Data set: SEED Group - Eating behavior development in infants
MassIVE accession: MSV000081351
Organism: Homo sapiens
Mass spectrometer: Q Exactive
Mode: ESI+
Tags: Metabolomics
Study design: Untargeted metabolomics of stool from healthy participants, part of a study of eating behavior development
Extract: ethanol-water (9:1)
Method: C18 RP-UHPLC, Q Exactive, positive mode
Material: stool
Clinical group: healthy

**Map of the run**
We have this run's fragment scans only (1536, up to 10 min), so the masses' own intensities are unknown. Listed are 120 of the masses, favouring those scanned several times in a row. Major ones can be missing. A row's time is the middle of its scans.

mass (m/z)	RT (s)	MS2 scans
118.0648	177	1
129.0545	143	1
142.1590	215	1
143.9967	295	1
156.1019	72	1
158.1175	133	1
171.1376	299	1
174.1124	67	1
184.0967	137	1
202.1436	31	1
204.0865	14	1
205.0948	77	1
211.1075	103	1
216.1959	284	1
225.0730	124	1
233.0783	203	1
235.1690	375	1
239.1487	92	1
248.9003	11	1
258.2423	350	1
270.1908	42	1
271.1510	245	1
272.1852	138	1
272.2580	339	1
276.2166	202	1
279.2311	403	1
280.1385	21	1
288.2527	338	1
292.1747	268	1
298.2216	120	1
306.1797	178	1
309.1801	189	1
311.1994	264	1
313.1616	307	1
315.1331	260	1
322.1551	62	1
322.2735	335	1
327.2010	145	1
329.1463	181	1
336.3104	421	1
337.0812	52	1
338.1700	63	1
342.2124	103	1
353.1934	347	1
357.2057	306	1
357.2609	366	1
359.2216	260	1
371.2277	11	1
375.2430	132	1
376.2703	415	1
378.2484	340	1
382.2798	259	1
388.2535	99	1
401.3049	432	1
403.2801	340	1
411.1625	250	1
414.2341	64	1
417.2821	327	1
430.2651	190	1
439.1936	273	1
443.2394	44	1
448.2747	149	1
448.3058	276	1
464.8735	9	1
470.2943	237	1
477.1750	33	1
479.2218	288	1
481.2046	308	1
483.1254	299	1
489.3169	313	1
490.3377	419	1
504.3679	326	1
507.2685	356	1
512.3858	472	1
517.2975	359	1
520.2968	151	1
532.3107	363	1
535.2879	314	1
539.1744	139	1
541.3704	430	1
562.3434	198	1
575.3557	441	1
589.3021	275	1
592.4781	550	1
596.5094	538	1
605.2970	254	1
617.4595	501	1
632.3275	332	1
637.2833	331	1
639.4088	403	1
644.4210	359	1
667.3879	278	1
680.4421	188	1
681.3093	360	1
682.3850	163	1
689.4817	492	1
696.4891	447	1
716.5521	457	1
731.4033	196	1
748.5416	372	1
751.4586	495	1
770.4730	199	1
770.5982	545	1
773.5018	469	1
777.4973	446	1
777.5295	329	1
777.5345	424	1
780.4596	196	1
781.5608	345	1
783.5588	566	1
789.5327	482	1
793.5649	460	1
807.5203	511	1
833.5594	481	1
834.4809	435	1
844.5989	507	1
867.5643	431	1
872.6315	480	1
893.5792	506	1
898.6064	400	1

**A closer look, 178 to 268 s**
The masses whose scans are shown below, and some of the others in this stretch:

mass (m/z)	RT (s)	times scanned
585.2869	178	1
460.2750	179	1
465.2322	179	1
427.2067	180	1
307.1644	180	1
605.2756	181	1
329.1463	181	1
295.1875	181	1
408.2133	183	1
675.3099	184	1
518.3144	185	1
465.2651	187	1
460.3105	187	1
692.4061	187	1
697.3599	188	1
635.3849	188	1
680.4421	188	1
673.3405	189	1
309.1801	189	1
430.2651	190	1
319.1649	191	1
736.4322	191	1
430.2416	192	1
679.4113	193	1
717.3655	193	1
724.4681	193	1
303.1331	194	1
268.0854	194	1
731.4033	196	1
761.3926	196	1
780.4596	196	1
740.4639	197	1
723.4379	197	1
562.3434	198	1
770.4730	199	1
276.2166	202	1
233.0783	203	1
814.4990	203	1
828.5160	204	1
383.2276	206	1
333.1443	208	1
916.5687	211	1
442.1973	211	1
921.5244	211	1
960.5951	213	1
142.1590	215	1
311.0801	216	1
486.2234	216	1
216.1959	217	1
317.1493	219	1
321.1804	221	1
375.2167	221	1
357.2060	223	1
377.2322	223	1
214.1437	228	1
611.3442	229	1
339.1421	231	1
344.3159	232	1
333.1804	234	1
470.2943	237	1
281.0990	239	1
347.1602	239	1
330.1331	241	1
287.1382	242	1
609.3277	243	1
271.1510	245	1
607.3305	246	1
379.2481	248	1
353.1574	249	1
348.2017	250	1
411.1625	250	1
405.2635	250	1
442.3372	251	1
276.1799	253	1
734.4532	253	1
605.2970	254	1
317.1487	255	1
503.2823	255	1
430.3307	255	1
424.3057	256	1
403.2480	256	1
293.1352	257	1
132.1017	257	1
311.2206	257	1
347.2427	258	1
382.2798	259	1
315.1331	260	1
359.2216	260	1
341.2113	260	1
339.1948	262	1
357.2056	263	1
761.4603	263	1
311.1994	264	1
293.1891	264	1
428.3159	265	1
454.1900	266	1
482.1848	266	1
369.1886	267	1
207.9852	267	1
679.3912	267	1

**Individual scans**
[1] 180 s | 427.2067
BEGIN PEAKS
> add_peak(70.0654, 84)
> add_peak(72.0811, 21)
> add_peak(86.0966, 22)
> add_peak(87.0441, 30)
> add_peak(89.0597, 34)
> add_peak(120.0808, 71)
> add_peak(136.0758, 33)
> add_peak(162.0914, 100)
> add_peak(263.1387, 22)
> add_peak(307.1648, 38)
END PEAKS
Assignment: Ion C20H31N2O8+, likely [M+H]+ of C20H30N2O8; structure open. This scan alone may not settle the call. (p = 0.80).
Annotated peaks: 307.1648: C16H23N2O4+ | 263.1387: C14H19N2O3+ | 162.0914: C10H12NO+ | 136.0758: C8H10NO+ | 120.0808: C8H10N+ | 89.0597: C4H9O2+ | 87.0441: C4H7O2+ | 86.0966: C5H12N+ | 72.0811: C4H10N+ | 70.0654: C4H8N+

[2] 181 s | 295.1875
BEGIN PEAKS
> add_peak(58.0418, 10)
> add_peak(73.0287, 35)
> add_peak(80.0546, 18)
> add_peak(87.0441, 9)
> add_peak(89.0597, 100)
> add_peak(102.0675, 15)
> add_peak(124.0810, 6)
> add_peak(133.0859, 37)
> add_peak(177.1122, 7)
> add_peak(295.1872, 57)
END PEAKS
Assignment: Low-mass fragments fit 89.0597 C4H9O2+, 87.0441 C4H7O2+, 73.0287 C3H5O2+.

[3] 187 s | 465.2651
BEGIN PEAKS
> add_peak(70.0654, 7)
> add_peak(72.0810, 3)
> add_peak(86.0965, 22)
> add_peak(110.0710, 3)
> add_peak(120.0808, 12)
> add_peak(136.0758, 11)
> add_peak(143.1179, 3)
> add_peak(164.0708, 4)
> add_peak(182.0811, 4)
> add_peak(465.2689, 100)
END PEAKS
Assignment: Low-mass fragments fit 136.0758 C8H10NO+, 120.0808 C8H10N+, 110.0710 C5H8N3+, 86.0965 C5H12N+, 72.0810 C4H10N+, 70.0654 C4H8N+.

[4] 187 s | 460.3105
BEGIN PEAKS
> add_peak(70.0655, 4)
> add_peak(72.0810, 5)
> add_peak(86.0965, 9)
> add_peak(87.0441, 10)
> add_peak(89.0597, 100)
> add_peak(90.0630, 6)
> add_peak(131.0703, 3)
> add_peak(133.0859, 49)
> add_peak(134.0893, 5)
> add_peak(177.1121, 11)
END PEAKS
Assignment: Ion C20H46NO10+, likely [M+NH4]+ of C20H42O10; structure open. (p = 0.79).
Annotated peaks: 177.1121: C8H17O4+ | 89.0597: C4H9O2+ | 87.0441: C4H7O2+

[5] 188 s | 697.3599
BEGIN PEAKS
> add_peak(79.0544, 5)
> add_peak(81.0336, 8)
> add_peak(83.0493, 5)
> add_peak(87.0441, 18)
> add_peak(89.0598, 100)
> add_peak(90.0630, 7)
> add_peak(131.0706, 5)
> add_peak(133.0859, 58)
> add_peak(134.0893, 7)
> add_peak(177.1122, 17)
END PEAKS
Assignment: Tentative composition C32H57O16+. This scan alone may not settle the call. (p = 0.63).
Annotated peaks: 177.1122: C8H17O4+ | 131.0706: C6H11O3+ | 89.0598: C4H9O2+ | 87.0441: C4H7O2+ | 83.0493: C5H7O+ | 81.0336: C5H5O+ | 79.0544: C6H7+

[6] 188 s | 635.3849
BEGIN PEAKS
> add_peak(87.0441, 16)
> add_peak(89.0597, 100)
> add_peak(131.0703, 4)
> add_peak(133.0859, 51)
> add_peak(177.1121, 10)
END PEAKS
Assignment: Likely HO-PEG14-OH, OCCOCCOCCOCCOCCOCCOCCOCCOCCOCCOCCOCCOCCOCCO (C28H58O15, [M+H]+). (p = 0.83).
Annotated peaks: 177.1121: C8H17O4+ (piece *CCOCCOCCOCCO) | 89.0597: C4H9O2+ (piece *CCOCCO) | 87.0441: C4H7O2+
Chance of each structure for C28H58O15 [M+H]+: HO-PEG14-OH, OCCOCCOCCOCCOCCOCCOCCOCCOCCOCCOCCOCCOCCOCCO, p=83% | none of these, p=17%

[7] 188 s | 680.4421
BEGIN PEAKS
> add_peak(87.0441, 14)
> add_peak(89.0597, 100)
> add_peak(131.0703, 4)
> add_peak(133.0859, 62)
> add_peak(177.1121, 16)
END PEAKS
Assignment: Ion C30H66NO15+, likely [M+NH4]+ of C30H62O15; structure open. (p = 0.87). Likely class: Organooxygen compounds.
Annotated peaks: 177.1121: C8H17O4+ | 131.0703: C6H11O3+ | 89.0597: C4H9O2+ | 87.0441: C4H7O2+
Chance of each structure for C30H62O15 [M+NH4]+: CCOCCOCCOCCOCCOCCOCCOCCOCCOCCOCCOCCOCCOCCOCCO, p=43% | OCCOCCOCCOCCOCCOCCOCCCCOCCOCCOCCOCCOCCOCCOCCO, p=17% | none of these, p=40%

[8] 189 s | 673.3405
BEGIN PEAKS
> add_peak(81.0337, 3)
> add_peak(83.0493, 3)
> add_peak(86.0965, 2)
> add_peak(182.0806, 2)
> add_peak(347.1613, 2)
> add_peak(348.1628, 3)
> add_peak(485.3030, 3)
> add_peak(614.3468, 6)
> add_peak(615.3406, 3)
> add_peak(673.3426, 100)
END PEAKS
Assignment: Elutes with scan 6, and together they fit one molecule, C28H58O15, as [M+H]+ there and [M+K]+ here. Without that clue: Low-mass fragments fit 86.0965 C5H12N+, 83.0493 C5H7O+, 81.0337 C5H5O+.

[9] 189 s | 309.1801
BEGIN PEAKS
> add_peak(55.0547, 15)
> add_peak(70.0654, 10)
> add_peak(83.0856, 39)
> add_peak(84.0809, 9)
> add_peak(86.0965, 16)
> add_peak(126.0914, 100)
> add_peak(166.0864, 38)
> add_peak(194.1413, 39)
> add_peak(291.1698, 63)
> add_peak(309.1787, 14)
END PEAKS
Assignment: Tentative composition C16H25N2O4+. This scan alone may not settle the call. (p = 0.75).
Annotated peaks: 309.1787: C16H25N2O4+ precursor | 291.1698: C16H23N2O3+ (loss of H2O) | 194.1413: C11H18N2O+• | 166.0864: C9H12NO2+ | 126.0914: C7H12NO+ | 86.0965: C5H12N+ | 84.0809: C5H10N+ | 83.0856: C6H11+ | 70.0654: C4H8N+ | 55.0547: C4H7+

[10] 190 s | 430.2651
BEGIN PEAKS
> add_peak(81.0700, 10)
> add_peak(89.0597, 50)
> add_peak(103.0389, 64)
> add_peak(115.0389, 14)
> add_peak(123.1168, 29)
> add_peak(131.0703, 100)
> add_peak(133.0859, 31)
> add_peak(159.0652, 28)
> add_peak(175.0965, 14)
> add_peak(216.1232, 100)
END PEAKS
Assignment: Ion formula C18H40NO10+; adduct and structure open. This scan alone may not settle the call. (p = 0.94).
Annotated peaks: 216.1232: C10H18NO4+ | 175.0965: C8H15O4+ | 159.0652: C7H11O4+ | 131.0703: C6H11O3+ | 123.1168: C9H15+ | 115.0389: C5H7O3+ | 103.0389: C4H7O3+ | 89.0597: C4H9O2+ | 81.0700: C6H9+

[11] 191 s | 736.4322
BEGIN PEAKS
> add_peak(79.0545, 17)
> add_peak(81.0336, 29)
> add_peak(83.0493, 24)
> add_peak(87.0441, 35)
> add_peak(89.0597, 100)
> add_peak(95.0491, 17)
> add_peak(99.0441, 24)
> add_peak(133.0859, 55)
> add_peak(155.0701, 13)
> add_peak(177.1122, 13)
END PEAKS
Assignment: Ion C32H66NO17+, likely [M+NH4]+ of C32H62O17; structure open. This scan alone may not settle the call. (p = 0.81).
Annotated peaks: 177.1122: C8H17O4+ | 155.0701: C8H11O3+ | 99.0441: C5H7O2+ | 95.0491: C6H7O+ | 89.0597: C4H9O2+ | 87.0441: C4H7O2+ | 83.0493: C5H7O+ | 81.0336: C5H5O+ | 79.0545: C6H7+

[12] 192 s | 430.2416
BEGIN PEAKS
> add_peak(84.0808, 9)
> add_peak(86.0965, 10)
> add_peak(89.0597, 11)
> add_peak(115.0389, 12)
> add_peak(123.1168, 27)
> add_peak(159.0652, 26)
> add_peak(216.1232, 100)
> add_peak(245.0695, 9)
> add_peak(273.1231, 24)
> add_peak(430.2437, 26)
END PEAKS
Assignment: Likely COC(=O)CCC(=O)OCCN1C(C)(C)CC(OC(=O)CCC(=O)OC)CC1(C)C (C21H35NO8, [M+H]+). This scan alone may not settle the call. (p = 0.70).
Annotated peaks: 430.2437: C21H36NO8+ precursor | 216.1232: C10H18NO4+ | 159.0652: C7H11O4+ (piece *CCOC(=O)CCC(=O)OC) | 123.1168: C9H15+ | 115.0389: C5H7O3+ (piece *C(=O)CCC(=O)OC) | 89.0597: C4H9O2+ (piece *CCC(=O)OC) | 86.0965: C5H12N+ | 84.0808: C5H10N+ tetrahydropyridinium (piperidine type)
Chance of each structure for C21H35NO8 [M+H]+: COC(=O)CCC(=O)OCCN1C(C)(C)CC(OC(=O)CCC(=O)OC)CC1(C)C, p=70% | none of these, p=30%

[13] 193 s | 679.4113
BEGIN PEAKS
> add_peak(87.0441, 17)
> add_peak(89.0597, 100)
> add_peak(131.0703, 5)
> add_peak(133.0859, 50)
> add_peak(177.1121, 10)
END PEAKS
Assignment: Likely HO-PEG15-OH, OCCOCCOCCOCCOCCOCCOCCOCCOCCOCCOCCOCCOCCOCCOCCO (C30H62O16, [M+H]+). (p = 0.86).
Annotated peaks: 177.1121: C8H17O4+ (piece *CCOCCOCCOCCO) | 131.0703: C6H11O3+ | 89.0597: C4H9O2+ (piece *CCOCCO) | 87.0441: C4H7O2+
Chance of each structure for C30H62O16 [M+H]+: HO-PEG15-OH, OCCOCCOCCOCCOCCOCCOCCOCCOCCOCCOCCOCCOCCOCCOCCO, p=86% | none of these, p=14%

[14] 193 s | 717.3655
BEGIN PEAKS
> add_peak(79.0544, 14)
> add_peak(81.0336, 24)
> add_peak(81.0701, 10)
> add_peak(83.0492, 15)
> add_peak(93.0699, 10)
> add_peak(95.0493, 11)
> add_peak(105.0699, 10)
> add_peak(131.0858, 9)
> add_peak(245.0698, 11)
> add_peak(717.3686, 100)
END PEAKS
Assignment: Comes out with scan 13, and together they fit one molecule, C30H62O16, as [M+H]+ there and [M+K]+ here. Going by this scan only: Tentative formulas, best first: C30H57N2O17+, score 0.41. Low-mass fragments fit 131.0858 C10H11+, 105.0699 C8H9+, 95.0493 C6H7O+, 93.0699 C7H9+, 83.0492 C5H7O+, 81.0701 C6H9+, 81.0336 C5H5O+, 79.0544 C6H7+.

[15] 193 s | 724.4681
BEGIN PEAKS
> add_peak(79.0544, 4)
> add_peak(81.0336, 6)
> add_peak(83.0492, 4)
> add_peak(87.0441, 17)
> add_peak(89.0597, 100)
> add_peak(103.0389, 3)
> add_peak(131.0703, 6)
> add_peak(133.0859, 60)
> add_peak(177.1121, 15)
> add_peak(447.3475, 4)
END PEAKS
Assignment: Tentative composition C32H70NO16+. (p = 0.51).
Annotated peaks: 177.1121: C8H17O4+ | 131.0703: C6H11O3+ | 89.0597: C4H9O2+ | 87.0441: C4H7O2+ | 81.0336: C5H5O+ | 79.0544: C6H7+
Chance of each structure for C32H66O16 [M+NH4]+: OCCOCCOCCOCCOCCOCCOCCOCCCCOCCOCCOCCOCCOCCOCCOCCO (in silico), p=8% | CCOCCOCCOCCOCCOCCOCCOCCOCCOCCOCCOCCOCCOCCOCCOCCO, p=7% | none of these, p=85%

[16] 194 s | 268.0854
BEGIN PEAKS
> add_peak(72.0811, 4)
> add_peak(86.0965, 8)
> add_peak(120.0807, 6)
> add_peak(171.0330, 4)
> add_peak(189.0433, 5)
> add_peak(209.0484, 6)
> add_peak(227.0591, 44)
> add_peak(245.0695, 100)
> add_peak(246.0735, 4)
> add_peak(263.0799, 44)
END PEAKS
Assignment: Low-mass fragments fit 120.0807 C8H10N+, 86.0965 C5H12N+.

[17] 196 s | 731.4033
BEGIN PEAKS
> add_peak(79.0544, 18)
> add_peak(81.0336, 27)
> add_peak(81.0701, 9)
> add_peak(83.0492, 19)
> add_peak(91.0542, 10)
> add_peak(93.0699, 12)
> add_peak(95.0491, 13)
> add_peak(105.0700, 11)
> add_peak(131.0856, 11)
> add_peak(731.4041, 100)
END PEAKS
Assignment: Low-mass fragments fit 131.0856 C10H11+, 105.0700 C8H9+, 93.0699 C7H9+, 91.0542 C7H7+, 83.0492 C5H7O+, 81.0701 C6H9+, 81.0336 C5H5O+, 79.0544 C6H7+.

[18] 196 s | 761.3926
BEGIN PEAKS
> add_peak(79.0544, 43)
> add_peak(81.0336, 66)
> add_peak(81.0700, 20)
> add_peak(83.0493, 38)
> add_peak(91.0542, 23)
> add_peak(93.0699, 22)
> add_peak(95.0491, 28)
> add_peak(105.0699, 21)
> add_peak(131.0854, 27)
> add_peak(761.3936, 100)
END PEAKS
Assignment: Likely HO-PEG16-OH, OCCOCCOCCOCCOCCOCCOCCOCCOCCOCCOCCOCCOCCOCCOCCOCCO (C32H66O17, [M+K]+). This ion alone may not settle the call. (p = 0.74).
Annotated peaks: 761.3936: C32H66KO17+ precursor | 131.0854: C10H11+ | 105.0699: C8H9+ | 95.0491: C6H7O+ | 93.0699: C7H9+ | 91.0542: C7H7+ | 83.0493: C5H7O+ | 81.0700: C6H9+ | 81.0336: C5H5O+ | 79.0544: C6H7+

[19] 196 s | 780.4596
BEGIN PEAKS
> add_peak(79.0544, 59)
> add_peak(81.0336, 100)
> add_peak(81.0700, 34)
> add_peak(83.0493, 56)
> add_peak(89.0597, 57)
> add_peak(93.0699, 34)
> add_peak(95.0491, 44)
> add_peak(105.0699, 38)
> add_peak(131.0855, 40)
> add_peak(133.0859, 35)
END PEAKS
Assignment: Low-mass fragments fit 131.0855 C10H11+, 105.0699 C8H9+, 93.0699 C7H9+, 89.0597 C4H9O2+, 83.0493 C5H7O+, 81.0700 C6H9+, 81.0336 C5H5O+, 79.0544 C6H7+.

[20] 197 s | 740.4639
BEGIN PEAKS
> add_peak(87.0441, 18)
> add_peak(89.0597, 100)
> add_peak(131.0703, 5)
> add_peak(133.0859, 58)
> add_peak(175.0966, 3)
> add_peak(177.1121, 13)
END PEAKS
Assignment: Comes out with scan 18, and together they fit one molecule, C32H66O17, as [M+K]+ there and [M+NH4]+ here. Likely HO-PEG16-OH, OCCOCCOCCOCCOCCOCCOCCOCCOCCOCCOCCOCCOCCOCCOCCOCCO (C32H66O17, [M+NH4]+). (p = 0.84).
Annotated peaks: 177.1121: C8H17O4+ (piece *CCOCCOCCOCCO) | 131.0703: C6H11O3+ | 89.0597: C4H9O2+ (piece *CCOCCO) | 87.0441: C4H7O2+
Chance of each structure for C32H66O17 [M+NH4]+: HO-PEG16-OH, OCCOCCOCCOCCOCCOCCOCCOCCOCCOCCOCCOCCOCCOCCOCCOCCO, p=84% | none of these, p=16%

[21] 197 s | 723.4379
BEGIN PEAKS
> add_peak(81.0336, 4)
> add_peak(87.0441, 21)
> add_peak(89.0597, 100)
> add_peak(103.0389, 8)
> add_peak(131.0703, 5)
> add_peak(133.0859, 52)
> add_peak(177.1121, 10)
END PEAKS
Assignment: Comes out with scan 18, and together they fit one molecule, C32H66O17, as [M+K]+ there and [M+H]+ here. Likely HO-PEG16-OH, OCCOCCOCCOCCOCCOCCOCCOCCOCCOCCOCCOCCOCCOCCOCCOCCO (C32H66O17, [M+H]+). This scan alone may not settle the call. (p = 0.85).
Annotated peaks: 177.1121: C8H17O4+ (piece *CCOCCOCCOCCO) | 131.0703: C6H11O3+ | 103.0389: C4H7O3+ | 89.0597: C4H9O2+ (piece *CCOCCO) | 87.0441: C4H7O2+
Chance of each structure for C32H66O17 [M+H]+: HO-PEG16-OH, OCCOCCOCCOCCOCCOCCOCCOCCOCCOCCOCCOCCOCCOCCOCCOCCO, p=85% | none of these, p=15%

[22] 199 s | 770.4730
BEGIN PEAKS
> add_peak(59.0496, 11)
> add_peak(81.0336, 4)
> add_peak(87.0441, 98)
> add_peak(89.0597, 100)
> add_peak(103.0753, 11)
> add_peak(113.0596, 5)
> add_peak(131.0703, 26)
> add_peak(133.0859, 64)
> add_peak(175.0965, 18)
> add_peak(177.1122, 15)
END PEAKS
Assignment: Tentative composition C33H72NO18+. (p = 0.62).
Annotated peaks: 177.1122: C8H17O4+ | 175.0965: C8H15O4+ | 131.0703: C6H11O3+ | 113.0596: C6H9O2+ | 103.0753: C5H11O2+ | 89.0597: C4H9O2+ | 87.0441: C4H7O2+ | 81.0336: C5H5O+ | 59.0496: C3H7O+

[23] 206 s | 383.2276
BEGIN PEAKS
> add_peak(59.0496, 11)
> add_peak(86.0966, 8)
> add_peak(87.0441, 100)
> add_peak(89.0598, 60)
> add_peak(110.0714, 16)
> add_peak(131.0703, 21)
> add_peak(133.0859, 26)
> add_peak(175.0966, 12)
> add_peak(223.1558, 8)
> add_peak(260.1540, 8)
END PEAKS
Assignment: Ion C17H35O9+, likely [M+H]+ of C17H34O9; structure open. (p = 0.90).
Annotated peaks: 175.0966: C8H15O4+ | 131.0703: C6H11O3+ | 89.0598: C4H9O2+ | 87.0441: C4H7O2+ | 59.0496: C3H7O+
Chance of each structure for C17H34O9 [M+H]+: COCCOCCOCCOCCOCCOCCOCCC(=O)OC, p=13% | 2-methoxy-1,4,7,10,13,16,19,22-octaoxacyclotetracosane, COC1COCCOCCOCCOCCOCCOCCOCCO1, p=6% | none of these, p=81%

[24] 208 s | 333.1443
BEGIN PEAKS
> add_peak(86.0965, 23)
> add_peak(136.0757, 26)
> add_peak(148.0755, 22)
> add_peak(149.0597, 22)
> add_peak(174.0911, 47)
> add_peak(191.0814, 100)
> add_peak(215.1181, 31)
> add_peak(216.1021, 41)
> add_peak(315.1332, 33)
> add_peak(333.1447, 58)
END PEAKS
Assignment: Ion C17H21N2O5+, likely [M+H]+ of C17H20N2O5; structure open. (p = 0.84).
Annotated peaks: 333.1447: C17H21N2O5+ precursor | 315.1332: C17H19N2O4+ (loss of H2O) | 216.1021: C13H14NO2+ | 215.1181: C13H15N2O+ | 191.0814: C10H11N2O2+ | 174.0911: C11H12NO+ | 149.0597: C9H9O2+ | 148.0755: C9H10NO+ | 136.0757: C8H10NO+ | 86.0965: C5H12N+

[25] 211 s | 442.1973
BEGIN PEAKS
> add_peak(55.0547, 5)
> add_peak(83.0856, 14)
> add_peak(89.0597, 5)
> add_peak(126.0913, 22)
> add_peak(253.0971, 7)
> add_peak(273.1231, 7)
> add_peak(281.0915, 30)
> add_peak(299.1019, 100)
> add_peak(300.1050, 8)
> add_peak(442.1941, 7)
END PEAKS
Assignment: Ion formula C23H28N3O6+; adduct and structure open. (p = 0.95).
Annotated peaks: 442.1941: C23H28N3O6+ precursor | 299.1019: C16H15N2O4+ | 281.0915: C16H13N2O3+ | 273.1231: C15H17N2O3+ | 253.0971: C15H13N2O2+ | 126.0913: C7H12NO+ | 83.0856: C6H11+ | 55.0547: C4H7+

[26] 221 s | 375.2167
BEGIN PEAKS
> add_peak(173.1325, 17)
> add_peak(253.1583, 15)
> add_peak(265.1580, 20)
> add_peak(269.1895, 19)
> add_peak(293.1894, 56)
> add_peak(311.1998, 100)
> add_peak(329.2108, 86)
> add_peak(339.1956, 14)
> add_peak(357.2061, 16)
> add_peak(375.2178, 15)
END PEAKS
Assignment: Ion C22H31O5+, likely [M+H]+ of C22H30O5; structure open. (p = 0.96).
Annotated peaks: 375.2178: C22H31O5+ precursor | 357.2061: C22H29O4+ (loss of H2O) | 339.1956: C22H27O3+ (loss of 2 H2O) | 329.2108: C21H29O3+ (loss of CH2O2) | 311.1998: C21H27O2+ (loss of CH2O2 + H2O) | 293.1894: C21H25O+ | 269.1895: C19H25O+ | 265.1580: C19H21O+ | 253.1583: C18H21O+ | 173.1325: C13H17+

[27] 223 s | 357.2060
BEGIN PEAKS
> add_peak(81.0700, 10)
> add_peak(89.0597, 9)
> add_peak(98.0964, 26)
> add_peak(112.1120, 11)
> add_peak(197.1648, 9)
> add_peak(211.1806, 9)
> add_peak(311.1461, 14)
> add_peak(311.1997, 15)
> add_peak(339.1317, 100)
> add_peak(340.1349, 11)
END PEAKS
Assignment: Ion formula C22H29O4+; adduct and structure open. This ion alone may not settle the call. Much of the strong signal is not assigned to this ion.

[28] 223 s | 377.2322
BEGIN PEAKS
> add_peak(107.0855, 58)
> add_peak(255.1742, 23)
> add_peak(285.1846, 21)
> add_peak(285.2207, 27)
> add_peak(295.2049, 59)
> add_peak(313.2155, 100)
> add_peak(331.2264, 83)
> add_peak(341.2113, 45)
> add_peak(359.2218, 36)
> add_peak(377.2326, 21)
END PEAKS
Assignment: Ion C22H33O5+, likely [M+H]+ of C22H32O5; structure open. (p = 0.94).
Annotated peaks: 377.2326: C22H33O5+ precursor | 359.2218: C22H31O4+ (loss of H2O) | 341.2113: C22H29O3+ (loss of 2 H2O) | 331.2264: C21H31O3+ (loss of CH2O2) | 313.2155: C21H29O2+ (loss of CH2O2 + H2O) | 295.2049: C21H27O+ | 285.2207: C20H29O+ (loss of C2H4O4) | 285.1846: C19H25O2+ (loss of C3H8O3) | 255.1742: C18H23O+ | 107.0855: C8H11+

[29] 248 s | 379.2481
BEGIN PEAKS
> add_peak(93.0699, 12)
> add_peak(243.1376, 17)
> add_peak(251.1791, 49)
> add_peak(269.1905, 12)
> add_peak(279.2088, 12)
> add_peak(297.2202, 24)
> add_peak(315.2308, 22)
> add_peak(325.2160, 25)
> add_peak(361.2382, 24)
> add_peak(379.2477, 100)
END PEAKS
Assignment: Tentative formulas, best first: C23H31N4O+, score 0.23. Losses from the precursor: H2O to 361.2382, 3 H2O to 325.2160, CH2O2 + H2O to 315.2308. Low-mass fragments fit 93.0699 C7H9+.

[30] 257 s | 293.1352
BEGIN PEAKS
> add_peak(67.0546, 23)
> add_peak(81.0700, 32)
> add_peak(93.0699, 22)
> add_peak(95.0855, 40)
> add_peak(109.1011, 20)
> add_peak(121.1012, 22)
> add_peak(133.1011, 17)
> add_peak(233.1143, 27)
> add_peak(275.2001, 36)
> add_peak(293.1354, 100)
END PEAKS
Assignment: Ion C14H22NaO5+, likely [M+Na]+ of C14H22O5; structure open. (p = 0.94).
Annotated peaks: 293.1354: C14H22NaO5+ precursor | 233.1143: C12H18NaO3+ (loss of C2H4O2) | 121.1012: C9H13+ | 109.1011: C8H13+ | 95.0855: C7H11+ | 93.0699: C7H9+ | 81.0700: C6H9+ | 67.0546: C5H7+

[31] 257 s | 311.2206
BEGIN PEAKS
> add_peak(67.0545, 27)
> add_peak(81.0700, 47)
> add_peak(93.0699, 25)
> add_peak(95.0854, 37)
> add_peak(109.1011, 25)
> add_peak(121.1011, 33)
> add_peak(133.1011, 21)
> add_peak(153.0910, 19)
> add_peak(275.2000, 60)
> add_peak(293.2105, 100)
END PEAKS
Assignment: Ion formula C18H31O4+; adduct and structure open. (p = 1.00).
Annotated peaks: 293.2105: C18H29O3+ (loss of H2O) | 275.2000: C18H27O2+ (loss of 2 H2O) | 153.0910: C9H13O2+ | 121.1011: C9H13+ | 109.1011: C8H13+ | 95.0854: C7H11+ | 93.0699: C7H9+ | 81.0700: C6H9+ | 67.0545: C5H7+

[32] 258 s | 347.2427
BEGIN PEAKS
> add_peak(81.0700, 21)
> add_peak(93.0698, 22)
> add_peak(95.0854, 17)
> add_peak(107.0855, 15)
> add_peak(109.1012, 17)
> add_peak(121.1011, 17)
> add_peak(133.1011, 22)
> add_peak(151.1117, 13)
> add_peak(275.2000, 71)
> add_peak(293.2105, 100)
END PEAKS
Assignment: A weak lead: FA 18:1;O4, C18H34O6, [M+H]+. (p = 0.56).
Annotated peaks: 293.2105: C18H29O3+ (loss of 3 H2O) | 275.2000: C18H27O2+ | 151.1117: C10H15O+ | 121.1011: C9H13+ | 109.1012: C8H13+ | 107.0855: C8H11+ | 95.0854: C7H11+ | 93.0698: C7H9+ | 81.0700: C6H9+

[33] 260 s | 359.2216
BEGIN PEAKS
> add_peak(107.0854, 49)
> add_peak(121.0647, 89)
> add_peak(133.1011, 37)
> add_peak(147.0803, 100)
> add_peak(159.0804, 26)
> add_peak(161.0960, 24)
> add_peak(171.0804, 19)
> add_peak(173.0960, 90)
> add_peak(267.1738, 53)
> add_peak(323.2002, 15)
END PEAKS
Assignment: Level 3: related to the [M+H-H2O]+ ion of prednisolone, CC12C=CC(=O)C=C1CCC1C2C(O)CC2(C)C1CCC2(O)C(=O)CO, with +CH4 (+16.0313 Da). Ion formula C22H31O4+. The formula is firmer than the structure.
Annotated peaks: 323.2002: C22H27O2+ (loss of 2 H2O) | 267.1738: C19H23O+ (loss of C3H8O3) | 173.0960: C12H13O+ | 171.0804: C12H11O+ | 161.0960: C11H13O+ | 159.0804: C11H11O+ | 147.0803: C10H11O+ | 121.0647: C8H9O+ | 107.0854: C8H11+

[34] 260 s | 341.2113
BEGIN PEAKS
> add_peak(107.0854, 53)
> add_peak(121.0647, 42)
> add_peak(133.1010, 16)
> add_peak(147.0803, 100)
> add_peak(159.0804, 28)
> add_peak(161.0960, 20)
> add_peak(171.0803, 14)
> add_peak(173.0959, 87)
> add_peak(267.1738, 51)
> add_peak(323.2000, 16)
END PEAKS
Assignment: Ion formula C22H29O3+; adduct and structure open. (p = 1.00). Likely class: Steroids and steroid derivatives.
Annotated peaks: 323.2000: C22H27O2+ (loss of H2O) | 267.1738: C19H23O+ (loss of C3H6O2) | 173.0959: C12H13O+ | 171.0803: C12H11O+ | 161.0960: C11H13O+ | 159.0804: C11H11O+ | 147.0803: C10H11O+ | 121.0647: C8H9O+ | 107.0854: C8H11+
Chance of each structure for C22H30O4 [M+H-H2O]+: Bendigole A, CC(C(=O)O)C1CCC2C3CCC4=CC(=O)C=CC4(C)C3CC(O)C12C, p=6% | 9alpha-hydroxy-3-oxo-23,24-bisnorchola-1,4-dien-22-oate, CC(C(=O)O)C1CCC2C3CCC4=CC(=O)C=CC4(C)C3(O)CCC12C, p=5% | CC(C(=O)O)C1CCC2C3CC(O)C4=CC(=O)C=CC4(C)C3CCC12C, p=3% | none of these, p=86%

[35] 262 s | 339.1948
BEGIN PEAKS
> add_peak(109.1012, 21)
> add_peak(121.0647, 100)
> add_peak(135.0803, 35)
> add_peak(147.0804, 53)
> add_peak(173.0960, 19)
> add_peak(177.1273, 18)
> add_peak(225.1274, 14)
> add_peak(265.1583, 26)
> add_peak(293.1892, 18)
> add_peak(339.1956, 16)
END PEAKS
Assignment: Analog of 17alpha-Ethinylestradiol-3-methylether (C#CC1(O)CCC2C3CCc4cc(OC)ccc4C3CCC21C); mass difference +27.9949, +CO. So [M+H]+ of C22H26O3. The link is tentative.
Annotated peaks: 339.1956: C22H27O3+ precursor | 293.1892: C21H25O+ (loss of CH2O2) | 265.1583: C19H21O+ (loss of C3H6O2) | 225.1274: C16H17O+ | 177.1273: C12H17O+ | 173.0960: C12H13O+ | 147.0804: C10H11O+ | 135.0803: C9H11O+ | 121.0647: C8H9O+ | 109.1012: C8H13+

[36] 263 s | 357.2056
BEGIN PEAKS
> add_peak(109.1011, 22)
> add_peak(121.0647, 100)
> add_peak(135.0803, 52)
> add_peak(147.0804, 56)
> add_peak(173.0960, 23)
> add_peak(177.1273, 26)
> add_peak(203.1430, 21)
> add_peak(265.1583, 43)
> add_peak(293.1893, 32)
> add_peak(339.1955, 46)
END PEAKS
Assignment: Ion formula C22H29O4+; adduct and structure open. (p = 1.00).
Annotated peaks: 339.1955: C22H27O3+ (loss of H2O) | 293.1893: C21H25O+ (loss of CH2O2 + H2O) | 265.1583: C19H21O+ (loss of C3H8O3) | 203.1430: C14H19O+ | 177.1273: C12H17O+ | 173.0960: C12H13O+ | 147.0804: C10H11O+ | 135.0803: C9H11O+ | 121.0647: C8H9O+ | 109.1011: C8H13+

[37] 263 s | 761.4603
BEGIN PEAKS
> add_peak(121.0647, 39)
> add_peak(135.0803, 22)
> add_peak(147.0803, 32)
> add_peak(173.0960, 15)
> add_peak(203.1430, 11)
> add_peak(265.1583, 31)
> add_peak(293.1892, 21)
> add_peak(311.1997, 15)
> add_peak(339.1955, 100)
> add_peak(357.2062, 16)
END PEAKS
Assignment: Not annotated.

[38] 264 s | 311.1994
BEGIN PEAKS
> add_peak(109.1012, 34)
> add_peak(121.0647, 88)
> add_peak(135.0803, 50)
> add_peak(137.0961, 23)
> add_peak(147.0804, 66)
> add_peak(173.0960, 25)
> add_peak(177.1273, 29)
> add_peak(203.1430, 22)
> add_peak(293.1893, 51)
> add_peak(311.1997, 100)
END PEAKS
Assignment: Ion formula C21H27O2+; adduct and structure open. (p = 1.00).
Annotated peaks: 311.1997: C21H27O2+ precursor | 293.1893: C21H25O+ (loss of H2O) | 203.1430: C14H19O+ | 177.1273: C12H17O+ | 173.0960: C12H13O+ | 147.0804: C10H11O+ | 137.0961: C9H13O+ | 135.0803: C9H11O+ | 121.0647: C8H9O+ | 109.1012: C8H13+

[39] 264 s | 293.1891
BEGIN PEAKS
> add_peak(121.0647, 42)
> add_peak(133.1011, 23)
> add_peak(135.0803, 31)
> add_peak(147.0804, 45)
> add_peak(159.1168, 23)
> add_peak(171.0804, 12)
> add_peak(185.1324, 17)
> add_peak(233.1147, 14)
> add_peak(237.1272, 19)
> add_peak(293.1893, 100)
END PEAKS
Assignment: Ion formula C21H25O+; adduct and structure open. (p = 1.00). Likely class: Steroids and steroid derivatives.
Annotated peaks: 293.1893: C21H25O+ precursor | 237.1272: C17H17O+ (loss of C4H8) | 185.1324: C14H17+ | 171.0804: C12H11O+ | 159.1168: C12H15+ | 147.0804: C10H11O+ | 135.0803: C9H11O+ | 121.0647: C8H9O+
Chance of each structure: 17alpha-Ethinylestradiol-3-methylether, C#CC1(O)CCC2C3CCc4cc(OC)ccc4C3CCC21C as [M+H-H2O]+, p=13% | C#CC1=CCC2C3CCc4cc(OC)ccc4C3CCC12C as [M+H]+, p=6% | CC=C1CC2C3CCc4cc(OC)ccc4C3CCC2(C)C1=O as [M+H-H2O]+, p=4% | COc1ccc2c(c1)CCC1C2CCC2(C)C3(O)C=CC12CC3 as [M+H-H2O]+, p=4% | none of these, p=73%

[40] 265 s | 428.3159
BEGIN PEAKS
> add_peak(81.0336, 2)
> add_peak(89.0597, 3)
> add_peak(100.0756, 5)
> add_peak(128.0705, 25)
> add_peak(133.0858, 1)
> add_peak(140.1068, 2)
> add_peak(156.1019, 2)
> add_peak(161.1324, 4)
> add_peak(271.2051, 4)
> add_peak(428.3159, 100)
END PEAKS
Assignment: Ion C27H42NO3+, likely [M+H]+ of C27H41NO3; structure open. (p = 0.75).
Annotated peaks: 428.3159: C27H42NO3+ precursor | 271.2051: C19H27O+ | 161.1324: C12H17+ | 156.1019: C8H14NO2+ | 140.1068: C8H14NO+ | 128.0705: C6H10NO2+ | 100.0756: C5H10NO+ | 81.0336: C5H5O+

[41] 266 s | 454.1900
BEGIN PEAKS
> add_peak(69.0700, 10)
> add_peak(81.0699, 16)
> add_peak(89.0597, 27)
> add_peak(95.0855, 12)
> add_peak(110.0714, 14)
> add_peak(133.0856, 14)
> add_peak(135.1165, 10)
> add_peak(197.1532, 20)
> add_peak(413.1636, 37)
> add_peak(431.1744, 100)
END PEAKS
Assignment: Low-mass fragments fit 135.1165 C10H15+, 95.0855 C7H11+, 89.0597 C4H9O2+, 81.0699 C6H9+, 69.0700 C5H9+.

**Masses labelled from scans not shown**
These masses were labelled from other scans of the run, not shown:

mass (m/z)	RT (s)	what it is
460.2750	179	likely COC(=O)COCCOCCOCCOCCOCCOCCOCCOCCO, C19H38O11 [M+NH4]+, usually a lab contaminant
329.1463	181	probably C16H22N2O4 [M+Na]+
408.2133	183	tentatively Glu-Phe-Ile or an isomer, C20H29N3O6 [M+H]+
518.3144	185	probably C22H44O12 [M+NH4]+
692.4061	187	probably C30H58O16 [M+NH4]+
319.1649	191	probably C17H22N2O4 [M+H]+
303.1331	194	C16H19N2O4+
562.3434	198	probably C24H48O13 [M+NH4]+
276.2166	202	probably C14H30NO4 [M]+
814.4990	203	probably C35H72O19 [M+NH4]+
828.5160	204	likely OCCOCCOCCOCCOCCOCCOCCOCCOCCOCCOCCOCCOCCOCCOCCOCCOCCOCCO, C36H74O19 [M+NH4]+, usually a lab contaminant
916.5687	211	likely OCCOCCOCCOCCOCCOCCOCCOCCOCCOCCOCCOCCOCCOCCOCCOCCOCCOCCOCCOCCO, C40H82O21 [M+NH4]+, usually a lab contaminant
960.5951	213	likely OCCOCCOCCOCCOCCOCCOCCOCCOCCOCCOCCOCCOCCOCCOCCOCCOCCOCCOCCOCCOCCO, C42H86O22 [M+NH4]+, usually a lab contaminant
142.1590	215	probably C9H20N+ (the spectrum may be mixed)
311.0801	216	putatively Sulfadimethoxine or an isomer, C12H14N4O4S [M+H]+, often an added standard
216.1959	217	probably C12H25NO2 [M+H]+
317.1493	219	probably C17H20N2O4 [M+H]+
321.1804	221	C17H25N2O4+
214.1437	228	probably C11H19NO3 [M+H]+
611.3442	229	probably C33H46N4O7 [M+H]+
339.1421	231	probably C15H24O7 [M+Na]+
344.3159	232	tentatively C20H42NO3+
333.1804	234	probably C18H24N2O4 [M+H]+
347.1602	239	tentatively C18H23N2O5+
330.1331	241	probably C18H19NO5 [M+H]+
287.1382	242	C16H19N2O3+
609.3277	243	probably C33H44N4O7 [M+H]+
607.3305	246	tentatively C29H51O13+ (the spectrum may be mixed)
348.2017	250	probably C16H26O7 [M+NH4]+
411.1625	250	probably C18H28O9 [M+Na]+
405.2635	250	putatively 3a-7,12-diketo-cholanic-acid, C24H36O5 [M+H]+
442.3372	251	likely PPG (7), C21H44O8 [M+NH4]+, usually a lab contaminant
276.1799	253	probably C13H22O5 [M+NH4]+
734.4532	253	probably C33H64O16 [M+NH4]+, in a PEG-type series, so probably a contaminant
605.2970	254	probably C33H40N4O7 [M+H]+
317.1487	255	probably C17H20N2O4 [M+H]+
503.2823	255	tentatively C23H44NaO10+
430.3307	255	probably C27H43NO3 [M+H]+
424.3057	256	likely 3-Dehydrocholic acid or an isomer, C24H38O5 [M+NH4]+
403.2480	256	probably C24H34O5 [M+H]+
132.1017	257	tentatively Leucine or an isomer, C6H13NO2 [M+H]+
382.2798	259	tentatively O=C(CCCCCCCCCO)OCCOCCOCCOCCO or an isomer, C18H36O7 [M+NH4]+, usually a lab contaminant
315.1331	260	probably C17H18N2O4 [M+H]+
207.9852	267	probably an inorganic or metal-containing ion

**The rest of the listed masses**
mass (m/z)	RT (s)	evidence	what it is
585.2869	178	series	likely a PEG-type polymer or detergent, in a series with steps of C2H4O
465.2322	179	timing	probably [M+Na]+ of the molecule that gives 460.2750 (likely COC(=O)COCCOCCOCCOCCOCCOCCOCCOCCO), usually a lab contaminant
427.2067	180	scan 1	probably C20H30N2O8 [M+H]+
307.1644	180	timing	probably [M+H]+ of the molecule that gives 329.1463 (C16H22N2O4)
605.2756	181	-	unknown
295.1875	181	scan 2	unknown
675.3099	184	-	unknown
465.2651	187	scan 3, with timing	probably [M+Na]+ of the molecule that gives 460.3105 (C20H42O10)
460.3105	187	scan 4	probably C20H42O10 [M+NH4]+
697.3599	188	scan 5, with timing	tentatively C32H57O16+, though it may just be [M+Na]+ of the molecule that gives 692.4061 (C30H58O16)
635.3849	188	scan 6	likely HO-PEG14-OH, C28H58O15 [M+H]+, usually a lab contaminant
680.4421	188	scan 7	probably C30H62O15 [M+NH4]+, in a PEG-type series, so probably a contaminant
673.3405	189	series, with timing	probably [M+K]+ of the molecule that gives 635.3849 (likely HO-PEG14-OH), usually a lab contaminant
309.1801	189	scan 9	tentatively C16H25N2O4+
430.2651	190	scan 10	probably C18H40NO10+
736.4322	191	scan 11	probably C32H62O17 [M+NH4]+
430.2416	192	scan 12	likely COC(=O)CCC(=O)OCCN1C(C)(C)CC(OC(=O)CCC(=O)OC)CC1(C)C, C21H35NO8 [M+H]+, usually a lab contaminant
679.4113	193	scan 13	likely HO-PEG15-OH, C30H62O16 [M+H]+, usually a lab contaminant
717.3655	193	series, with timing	probably [M+K]+ of the molecule that gives 679.4113 (likely HO-PEG15-OH), usually a lab contaminant
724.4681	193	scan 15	tentatively C32H70NO16+, in a PEG-type series, so probably a contaminant
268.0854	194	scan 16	unknown
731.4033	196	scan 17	unknown
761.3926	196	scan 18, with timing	probably [M+K]+ of the molecule that gives 723.4379 (likely HO-PEG16-OH), usually a lab contaminant
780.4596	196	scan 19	unknown
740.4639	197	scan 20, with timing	probably [M+NH4]+ of the molecule that gives 723.4379 (likely HO-PEG16-OH), usually a lab contaminant
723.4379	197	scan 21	likely HO-PEG16-OH, C32H66O17 [M+H]+, usually a lab contaminant
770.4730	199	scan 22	tentatively C33H72NO18+
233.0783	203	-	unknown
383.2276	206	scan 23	probably C17H34O9 [M+H]+
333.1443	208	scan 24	probably C17H20N2O5 [M+H]+
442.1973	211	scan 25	C23H28N3O6+
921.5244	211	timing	probably [M+Na]+ of the molecule that gives 916.5687 (C40H82O21), usually a lab contaminant
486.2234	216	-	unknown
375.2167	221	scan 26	probably C22H30O5 [M+H]+
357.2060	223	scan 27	probably C22H29O4+ (the spectrum may be mixed)
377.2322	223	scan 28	probably C22H32O5 [M+H]+
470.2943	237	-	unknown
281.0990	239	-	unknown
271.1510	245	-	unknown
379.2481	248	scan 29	unknown
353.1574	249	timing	probably [M+Na]+ of the molecule that gives 348.2017 (C16H26O7)
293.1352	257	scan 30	probably C14H22O5 [M+Na]+
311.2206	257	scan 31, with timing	probably [M+H-2H2O]+ of the molecule that gives 347.2427 (tentatively FA 18:1;O4)
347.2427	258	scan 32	tentatively FA 18:1;O4, C18H34O6 [M+H]+
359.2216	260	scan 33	C22H31O4+
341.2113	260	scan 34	C22H29O3+
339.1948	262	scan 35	probably C22H26O3 [M+H]+
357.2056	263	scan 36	C22H29O4+
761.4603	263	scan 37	unknown
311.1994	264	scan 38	C21H27O2+
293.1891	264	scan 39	C21H25O+
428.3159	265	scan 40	probably C27H41NO3 [M+H]+
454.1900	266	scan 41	unknown
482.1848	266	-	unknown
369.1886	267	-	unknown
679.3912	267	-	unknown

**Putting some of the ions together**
- At 179 s, 2 masses probably come from one molecule, likely COC(=O)COCCOCCOCCOCCOCCOCCOCCOCCO (C19H38O11), usually a lab contaminant: 460.2750 [M+NH4]+ and 465.2322 [M+Na]+.
- At 181 s, 2 masses probably come from one molecule, C16H22N2O4: 329.1463 [M+Na]+ and 307.1644 [M+H]+.
- At 187 s, 2 masses probably come from one molecule, C20H42O10: 460.3105 [M+NH4]+ and 465.2651 [M+Na]+.
- At 188 s, 2 masses probably come from one molecule, likely HO-PEG14-OH (C28H58O15), usually a lab contaminant: 635.3849 [M+H]+ and 673.3405 [M+K]+.
- At 193 s, 2 masses probably come from one molecule, likely HO-PEG15-OH (C30H62O16), usually a lab contaminant: 679.4113 [M+H]+ and 717.3655 [M+K]+.
- At 197 s, 3 masses probably come from one molecule, likely HO-PEG16-OH (C32H66O17), usually a lab contaminant: 723.4379 [M+H]+, 740.4639 [M+NH4]+ and 761.3926 [M+K]+.
- At 211 s, 2 masses probably come from one molecule, likely OCCOCCOCCOCCOCCOCCOCCOCCOCCOCCOCCOCCOCCOCCOCCOCCOCCOCCOCCOCCO (C40H82O21), usually a lab contaminant: 916.5687 [M+NH4]+ and 921.5244 [M+Na]+.
- At 250 s, 2 masses probably come from one molecule, C16H26O7: 348.2017 [M+NH4]+ and 353.1574 [M+Na]+.
- At 258 s, 2 masses probably come from one molecule, tentatively FA 18:1;O4 (C18H34O6): 347.2427 [M+H]+ and 311.2206 [M+H-2H2O]+.